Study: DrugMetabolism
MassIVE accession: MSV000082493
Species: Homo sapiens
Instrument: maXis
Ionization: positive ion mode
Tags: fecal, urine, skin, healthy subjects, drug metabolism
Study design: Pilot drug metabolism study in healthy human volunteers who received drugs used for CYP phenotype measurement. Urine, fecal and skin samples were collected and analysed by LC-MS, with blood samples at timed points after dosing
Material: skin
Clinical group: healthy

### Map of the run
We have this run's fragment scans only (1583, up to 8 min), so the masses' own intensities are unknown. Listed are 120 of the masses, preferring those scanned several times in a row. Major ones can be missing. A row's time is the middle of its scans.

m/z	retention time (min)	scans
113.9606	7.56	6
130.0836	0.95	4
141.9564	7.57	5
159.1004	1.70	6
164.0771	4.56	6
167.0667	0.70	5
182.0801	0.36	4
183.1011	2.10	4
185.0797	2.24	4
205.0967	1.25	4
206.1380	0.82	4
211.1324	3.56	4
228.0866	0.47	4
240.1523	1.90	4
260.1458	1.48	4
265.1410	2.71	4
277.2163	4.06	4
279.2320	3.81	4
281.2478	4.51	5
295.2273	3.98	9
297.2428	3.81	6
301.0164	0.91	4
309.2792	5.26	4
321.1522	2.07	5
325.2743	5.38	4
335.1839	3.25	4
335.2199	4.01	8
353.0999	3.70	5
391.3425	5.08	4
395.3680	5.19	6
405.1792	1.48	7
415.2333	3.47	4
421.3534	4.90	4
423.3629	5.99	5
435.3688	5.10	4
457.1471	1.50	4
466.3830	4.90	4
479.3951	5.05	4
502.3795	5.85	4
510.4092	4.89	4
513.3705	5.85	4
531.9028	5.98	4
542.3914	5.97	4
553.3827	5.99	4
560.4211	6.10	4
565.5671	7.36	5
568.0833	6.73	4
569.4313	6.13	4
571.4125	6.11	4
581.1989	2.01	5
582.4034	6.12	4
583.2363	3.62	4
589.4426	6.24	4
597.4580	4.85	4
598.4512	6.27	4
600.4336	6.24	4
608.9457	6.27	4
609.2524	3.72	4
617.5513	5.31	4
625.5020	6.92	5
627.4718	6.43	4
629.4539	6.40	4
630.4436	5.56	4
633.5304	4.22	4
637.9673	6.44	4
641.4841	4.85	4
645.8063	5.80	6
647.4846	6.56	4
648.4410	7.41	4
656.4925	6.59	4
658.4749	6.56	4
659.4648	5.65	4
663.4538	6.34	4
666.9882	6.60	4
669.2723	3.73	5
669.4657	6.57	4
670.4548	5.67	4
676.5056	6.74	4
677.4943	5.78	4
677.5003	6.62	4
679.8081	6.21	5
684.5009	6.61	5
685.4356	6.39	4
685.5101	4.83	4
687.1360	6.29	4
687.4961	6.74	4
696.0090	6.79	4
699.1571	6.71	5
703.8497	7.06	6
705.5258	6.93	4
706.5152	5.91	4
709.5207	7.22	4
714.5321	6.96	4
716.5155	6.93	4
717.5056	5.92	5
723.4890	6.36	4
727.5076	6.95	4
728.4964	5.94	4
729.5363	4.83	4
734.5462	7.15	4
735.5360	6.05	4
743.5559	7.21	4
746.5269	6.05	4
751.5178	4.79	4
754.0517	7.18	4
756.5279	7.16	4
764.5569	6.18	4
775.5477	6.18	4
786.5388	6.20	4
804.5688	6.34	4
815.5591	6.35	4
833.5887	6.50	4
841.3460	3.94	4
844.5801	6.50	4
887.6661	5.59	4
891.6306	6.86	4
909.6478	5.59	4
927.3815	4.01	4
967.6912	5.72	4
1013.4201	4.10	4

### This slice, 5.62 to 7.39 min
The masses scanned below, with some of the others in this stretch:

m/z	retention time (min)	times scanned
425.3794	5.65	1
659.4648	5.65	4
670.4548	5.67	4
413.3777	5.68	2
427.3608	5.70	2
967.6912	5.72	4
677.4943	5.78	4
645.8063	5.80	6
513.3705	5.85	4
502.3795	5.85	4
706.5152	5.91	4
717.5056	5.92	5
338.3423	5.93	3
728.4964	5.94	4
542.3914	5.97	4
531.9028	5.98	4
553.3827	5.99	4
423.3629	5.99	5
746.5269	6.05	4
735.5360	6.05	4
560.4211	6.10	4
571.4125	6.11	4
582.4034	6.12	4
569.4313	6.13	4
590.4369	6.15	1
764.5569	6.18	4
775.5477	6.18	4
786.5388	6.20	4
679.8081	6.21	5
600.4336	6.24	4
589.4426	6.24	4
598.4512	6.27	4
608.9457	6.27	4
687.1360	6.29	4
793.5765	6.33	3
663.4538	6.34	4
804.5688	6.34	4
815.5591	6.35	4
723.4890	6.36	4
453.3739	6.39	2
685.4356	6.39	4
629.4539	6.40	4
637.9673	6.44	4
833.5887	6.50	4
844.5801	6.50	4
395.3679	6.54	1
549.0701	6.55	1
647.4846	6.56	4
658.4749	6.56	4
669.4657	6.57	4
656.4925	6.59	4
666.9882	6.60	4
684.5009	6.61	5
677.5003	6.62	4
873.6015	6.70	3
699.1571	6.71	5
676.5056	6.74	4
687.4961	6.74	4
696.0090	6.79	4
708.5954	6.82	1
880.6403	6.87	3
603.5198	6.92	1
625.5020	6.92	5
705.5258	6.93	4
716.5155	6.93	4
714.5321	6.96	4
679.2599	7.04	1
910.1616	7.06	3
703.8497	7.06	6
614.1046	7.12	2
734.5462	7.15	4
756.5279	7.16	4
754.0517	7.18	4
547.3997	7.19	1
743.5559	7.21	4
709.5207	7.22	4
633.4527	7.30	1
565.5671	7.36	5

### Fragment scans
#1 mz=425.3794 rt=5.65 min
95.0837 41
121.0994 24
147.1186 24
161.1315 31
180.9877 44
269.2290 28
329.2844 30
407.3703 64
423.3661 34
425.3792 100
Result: Ion formula probably C30H49O+.

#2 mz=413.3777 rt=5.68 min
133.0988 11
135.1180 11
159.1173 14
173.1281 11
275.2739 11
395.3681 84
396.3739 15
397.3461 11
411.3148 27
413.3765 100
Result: The ion is C29H49O+.
Peaks:
  413.3765 C29H49O+ precursor
  397.3461 C28H45O+ (CH4 lost)
  395.3681 C29H47+ (H2O lost)
  275.2739 C20H35+
  159.1173 C12H15+
  133.0988 C10H13+
Structure candidates for C29H48O [M+H]+, most likely first:
  4,4-dimethyl-8,14-cholestadien-3beta-ol, CC(C)CCCC(C)C1CC=C2C3=C(CCC21C)C1(C)CCC(O)C(C)(C)C1CC3 (0.10)
  CC(=CCCC(C)C1CCC2C3=C(CCC21C)C1(C)CCCC(C)(C)C1CC3)CO (0.03)
  not listed (0.87)

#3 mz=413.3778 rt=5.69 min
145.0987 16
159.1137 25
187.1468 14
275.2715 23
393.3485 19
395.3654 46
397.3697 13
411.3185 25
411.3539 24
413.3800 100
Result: Neutral losses: H2O to 395.3654. No confident formula. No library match.

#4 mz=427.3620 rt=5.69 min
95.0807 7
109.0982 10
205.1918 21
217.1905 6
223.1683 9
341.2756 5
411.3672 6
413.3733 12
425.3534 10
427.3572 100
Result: No confident formula. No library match.

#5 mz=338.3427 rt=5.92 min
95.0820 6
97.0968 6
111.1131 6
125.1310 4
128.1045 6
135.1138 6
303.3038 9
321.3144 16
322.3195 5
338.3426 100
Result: Ion C22H44NO+, likely [M+H]+ of C22H43NO; structure open.
Peaks:
  338.3426 C22H44NO+ precursor
  321.3144 C22H41O+ (NH3 lost)
  303.3038 C22H39+ (H2O + NH3 lost)
  128.1045 C7H14NO+
  125.1310 C9H17+

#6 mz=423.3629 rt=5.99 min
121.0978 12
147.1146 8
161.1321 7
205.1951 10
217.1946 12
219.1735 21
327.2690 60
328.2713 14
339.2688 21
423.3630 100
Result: Ion formula probably C30H47O+.
Peaks:
  423.3630 C30H47O+ precursor
  339.2688 C24H35O+ (C6H12 lost)
  327.2690 C23H35O+ (C7H12 lost)
  219.1735 C15H23O+
  217.1946 C16H25+
  205.1951 C15H25+
  161.1321 C12H17+
  147.1146 C11H15+

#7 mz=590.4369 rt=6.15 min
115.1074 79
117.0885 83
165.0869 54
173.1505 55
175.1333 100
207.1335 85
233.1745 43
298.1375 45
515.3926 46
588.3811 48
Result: No confident formula. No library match.

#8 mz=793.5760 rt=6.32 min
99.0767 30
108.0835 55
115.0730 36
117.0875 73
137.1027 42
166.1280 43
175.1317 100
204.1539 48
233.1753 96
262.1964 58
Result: Ion formula probably C44H83NaO8P+. Another ion of the same compound would help confirm this.

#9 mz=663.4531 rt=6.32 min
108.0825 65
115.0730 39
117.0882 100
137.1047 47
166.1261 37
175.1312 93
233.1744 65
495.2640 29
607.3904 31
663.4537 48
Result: The ion is C42H64O4P+. A better scan would help confirm this. Much of the strong signal is not assigned to this ion.

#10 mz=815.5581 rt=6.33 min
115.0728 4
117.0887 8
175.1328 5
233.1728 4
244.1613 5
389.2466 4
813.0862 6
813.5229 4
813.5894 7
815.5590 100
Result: The ion is C46H81NaO8P+. Another ion of the same compound would help confirm this.

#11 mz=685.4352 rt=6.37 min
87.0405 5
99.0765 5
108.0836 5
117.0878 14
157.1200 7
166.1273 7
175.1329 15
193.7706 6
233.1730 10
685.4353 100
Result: The ion is C42H63NaO4P+. Another ion of the same compound would help confirm this.

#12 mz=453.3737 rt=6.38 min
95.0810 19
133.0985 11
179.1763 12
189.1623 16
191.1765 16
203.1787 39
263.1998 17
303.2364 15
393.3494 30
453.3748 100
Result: Ion formula probably C31H49O2+.
Peaks:
  453.3748 C31H49O2+ precursor
  393.3494 C29H45+ (C2H4O2 lost)
  263.1998 C17H27O2+
  203.1787 C15H23+
  191.1765 C14H23+
  189.1623 C14H21+
  179.1763 C13H23+
Structure candidates for C31H48O2 [M+H]+, most likely first:
  COC(=O)C12CCC(C)(C)CC1C1=CCC3C4(C)CC=CC(C)(C)C4CCC3(C)C1(C)CC2 (0.31)
  COC(=O)C12CCC(C)(C)CC1C1=CCC3C4(C)CCC(C)C(C)=C4CCC3(C)C1(C)CC2 (0.12)
  CC1(C)CCC2(C(=O)CO)CCC3(C)C(=CCC4C5(C)CC=CC(C)(C)C5CCC43C)C2C1 (0.05)
  not listed (0.52)

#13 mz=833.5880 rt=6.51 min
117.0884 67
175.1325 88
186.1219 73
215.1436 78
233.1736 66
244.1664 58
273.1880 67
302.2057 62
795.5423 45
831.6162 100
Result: Ion formula probably C48H83NO8P+. What was isolated is the M+1 isotope of that ion.

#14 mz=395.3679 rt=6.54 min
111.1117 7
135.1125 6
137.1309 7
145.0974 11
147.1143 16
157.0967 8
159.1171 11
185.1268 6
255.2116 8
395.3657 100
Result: Ion formula probably C29H47+. A better scan would help confirm this.

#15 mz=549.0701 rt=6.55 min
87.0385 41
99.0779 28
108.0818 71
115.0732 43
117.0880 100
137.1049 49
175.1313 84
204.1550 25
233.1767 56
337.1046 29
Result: No confident formula. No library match.

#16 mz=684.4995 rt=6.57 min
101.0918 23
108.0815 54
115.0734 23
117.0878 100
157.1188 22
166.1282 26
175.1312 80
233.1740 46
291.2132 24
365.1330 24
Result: Small ions: 108.0815 C7H10N+. No confident formula. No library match.

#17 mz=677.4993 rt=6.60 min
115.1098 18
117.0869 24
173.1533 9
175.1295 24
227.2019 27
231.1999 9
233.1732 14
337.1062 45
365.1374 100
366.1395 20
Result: Ion formula probably C37H70N2NaO7+. A better scan would help confirm this.

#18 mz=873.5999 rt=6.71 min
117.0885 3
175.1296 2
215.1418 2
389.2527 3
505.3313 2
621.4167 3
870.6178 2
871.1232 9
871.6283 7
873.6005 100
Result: No confident formula. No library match.

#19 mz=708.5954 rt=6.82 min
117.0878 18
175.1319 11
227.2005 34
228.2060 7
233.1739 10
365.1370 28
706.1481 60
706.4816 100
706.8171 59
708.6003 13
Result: Ion formula probably C39H82NO9+. Much of the strong signal is not assigned to this ion.

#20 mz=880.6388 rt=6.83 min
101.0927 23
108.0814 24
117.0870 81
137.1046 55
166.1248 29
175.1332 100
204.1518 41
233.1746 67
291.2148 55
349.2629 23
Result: Small ions: 108.0814 C7H10N+. No confident formula. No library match.

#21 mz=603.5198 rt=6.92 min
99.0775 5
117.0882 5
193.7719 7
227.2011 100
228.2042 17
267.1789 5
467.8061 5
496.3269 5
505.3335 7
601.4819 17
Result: Ion C35H71O7+, likely [M+H]+ of C35H70O7; structure open. A better scan would help confirm this.
Peaks:
  267.1789 C12H27O6+
  227.2011 C14H27O2+
Structure candidates for C35H70O7 [M+H]+, most likely first:
  CCCCCCCCCCCCCOCCOCCOCCOCCOCCOC(=O)CCCCCCCCCCC (0.45)
  not listed (0.55)

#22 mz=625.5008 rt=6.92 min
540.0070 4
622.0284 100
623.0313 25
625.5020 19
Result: Elutes with scan 21, and together they fit one molecule, C35H70O7, as [M+H]+ there and [M+Na]+ here. So this ion is probably C35H70NaO7+.

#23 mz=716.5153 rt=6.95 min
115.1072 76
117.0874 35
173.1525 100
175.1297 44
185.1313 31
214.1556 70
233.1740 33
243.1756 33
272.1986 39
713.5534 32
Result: Ion formula probably C35H74NO13+. The call may need more than this one scan.
Peaks:
  272.1986 C18H26NO+
  233.1740 C12H25O4+
  185.1313 C14H17+
  173.1525 C10H21O2+

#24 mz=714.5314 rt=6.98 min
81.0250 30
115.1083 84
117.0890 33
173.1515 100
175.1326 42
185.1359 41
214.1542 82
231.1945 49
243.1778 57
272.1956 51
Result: No confident formula. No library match.

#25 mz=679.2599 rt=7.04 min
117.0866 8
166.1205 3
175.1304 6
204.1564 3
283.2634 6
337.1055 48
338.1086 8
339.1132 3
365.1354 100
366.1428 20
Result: No confident formula. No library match.

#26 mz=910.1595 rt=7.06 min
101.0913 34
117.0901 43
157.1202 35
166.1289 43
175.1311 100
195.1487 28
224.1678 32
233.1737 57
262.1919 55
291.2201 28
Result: No confident formula. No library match.

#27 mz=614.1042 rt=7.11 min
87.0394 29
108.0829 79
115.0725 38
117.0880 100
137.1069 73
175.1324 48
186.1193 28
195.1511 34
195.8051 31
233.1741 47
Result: Small ions: 137.1069 C8H13N2+. No confident formula. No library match.

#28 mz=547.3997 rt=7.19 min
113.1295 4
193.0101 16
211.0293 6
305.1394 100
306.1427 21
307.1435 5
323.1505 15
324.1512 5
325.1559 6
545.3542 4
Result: Ion C33H55O6+, likely [M+H]+ of C33H54O6; structure open. Likely class: Benzene and substituted derivatives.
Peaks:
  305.1394 C17H21O5+
  193.0101 C9H5O5+

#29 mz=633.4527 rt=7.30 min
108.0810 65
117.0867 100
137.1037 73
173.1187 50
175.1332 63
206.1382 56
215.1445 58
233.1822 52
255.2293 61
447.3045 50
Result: Small ions: 108.0810 C7H10N+. No confident formula. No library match.

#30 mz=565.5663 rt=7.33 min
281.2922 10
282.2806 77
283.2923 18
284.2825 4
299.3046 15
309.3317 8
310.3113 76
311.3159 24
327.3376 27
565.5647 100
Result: The ion is C36H73N2O2+. Likely class: Fatty Acyls.
Peaks:
  565.5647 C36H73N2O2+ precursor
  327.3376 C20H43N2O+
  310.3113 C20H40NO+
  299.3046 C18H39N2O+
  281.2922 C18H37N2+

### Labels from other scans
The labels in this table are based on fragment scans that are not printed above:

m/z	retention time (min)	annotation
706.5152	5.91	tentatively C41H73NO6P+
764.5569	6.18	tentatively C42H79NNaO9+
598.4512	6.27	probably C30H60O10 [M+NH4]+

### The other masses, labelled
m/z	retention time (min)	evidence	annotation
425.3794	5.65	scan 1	tentatively C30H49O+
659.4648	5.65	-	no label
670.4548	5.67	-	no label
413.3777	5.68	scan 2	C29H49O+
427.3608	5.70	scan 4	no label
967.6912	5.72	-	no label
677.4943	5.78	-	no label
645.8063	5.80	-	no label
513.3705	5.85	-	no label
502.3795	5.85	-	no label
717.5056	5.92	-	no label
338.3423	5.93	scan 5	probably C22H43NO [M+H]+
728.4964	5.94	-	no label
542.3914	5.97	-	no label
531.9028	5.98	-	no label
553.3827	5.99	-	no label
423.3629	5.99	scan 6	tentatively C30H47O+
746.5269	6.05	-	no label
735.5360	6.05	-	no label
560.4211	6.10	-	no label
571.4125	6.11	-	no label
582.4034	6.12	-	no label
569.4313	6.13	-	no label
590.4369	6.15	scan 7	no label
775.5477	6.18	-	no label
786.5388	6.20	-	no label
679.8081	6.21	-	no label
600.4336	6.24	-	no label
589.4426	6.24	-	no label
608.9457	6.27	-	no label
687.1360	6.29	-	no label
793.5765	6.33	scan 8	tentatively C44H83NaO8P+
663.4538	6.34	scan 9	probably C42H64O4P+ (the spectrum may be mixed)
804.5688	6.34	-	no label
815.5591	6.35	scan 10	probably C46H81NaO8P+
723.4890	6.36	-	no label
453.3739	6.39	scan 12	tentatively C31H49O2+
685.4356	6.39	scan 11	probably C42H63NaO4P+
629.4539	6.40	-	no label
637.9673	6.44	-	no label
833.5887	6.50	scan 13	perhaps an isotope peak of C48H83NO8P+
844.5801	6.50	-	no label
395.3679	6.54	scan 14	tentatively C29H47+
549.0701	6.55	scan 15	no label
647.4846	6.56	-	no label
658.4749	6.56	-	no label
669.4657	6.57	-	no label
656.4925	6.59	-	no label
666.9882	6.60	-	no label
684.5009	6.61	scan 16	no label
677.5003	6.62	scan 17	tentatively C37H70N2NaO7+
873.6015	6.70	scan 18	no label
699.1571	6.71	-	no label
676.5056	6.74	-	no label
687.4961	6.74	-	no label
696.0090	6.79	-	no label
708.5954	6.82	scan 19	tentatively C39H82NO9+ (the spectrum may be mixed)
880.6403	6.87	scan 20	no label
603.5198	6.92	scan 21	probably C35H70O7 [M+H]+
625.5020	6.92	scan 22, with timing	probably [M+Na]+ of the molecule that gives 603.5198 (C35H70O7)
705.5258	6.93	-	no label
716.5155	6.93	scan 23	tentatively C35H74NO13+
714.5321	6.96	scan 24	no label
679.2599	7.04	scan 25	no label
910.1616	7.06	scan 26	no label
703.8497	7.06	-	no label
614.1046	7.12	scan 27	no label
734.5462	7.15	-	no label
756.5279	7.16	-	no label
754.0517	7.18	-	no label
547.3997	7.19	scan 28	probably C33H54O6 [M+H]+
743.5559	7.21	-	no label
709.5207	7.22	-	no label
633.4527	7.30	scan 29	no label
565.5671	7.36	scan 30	C36H73N2O2+

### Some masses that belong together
- At 6.92 min, 2 masses probably come from one molecule, C35H70O7: 603.5198 [M+H]+ and 625.5020 [M+Na]+.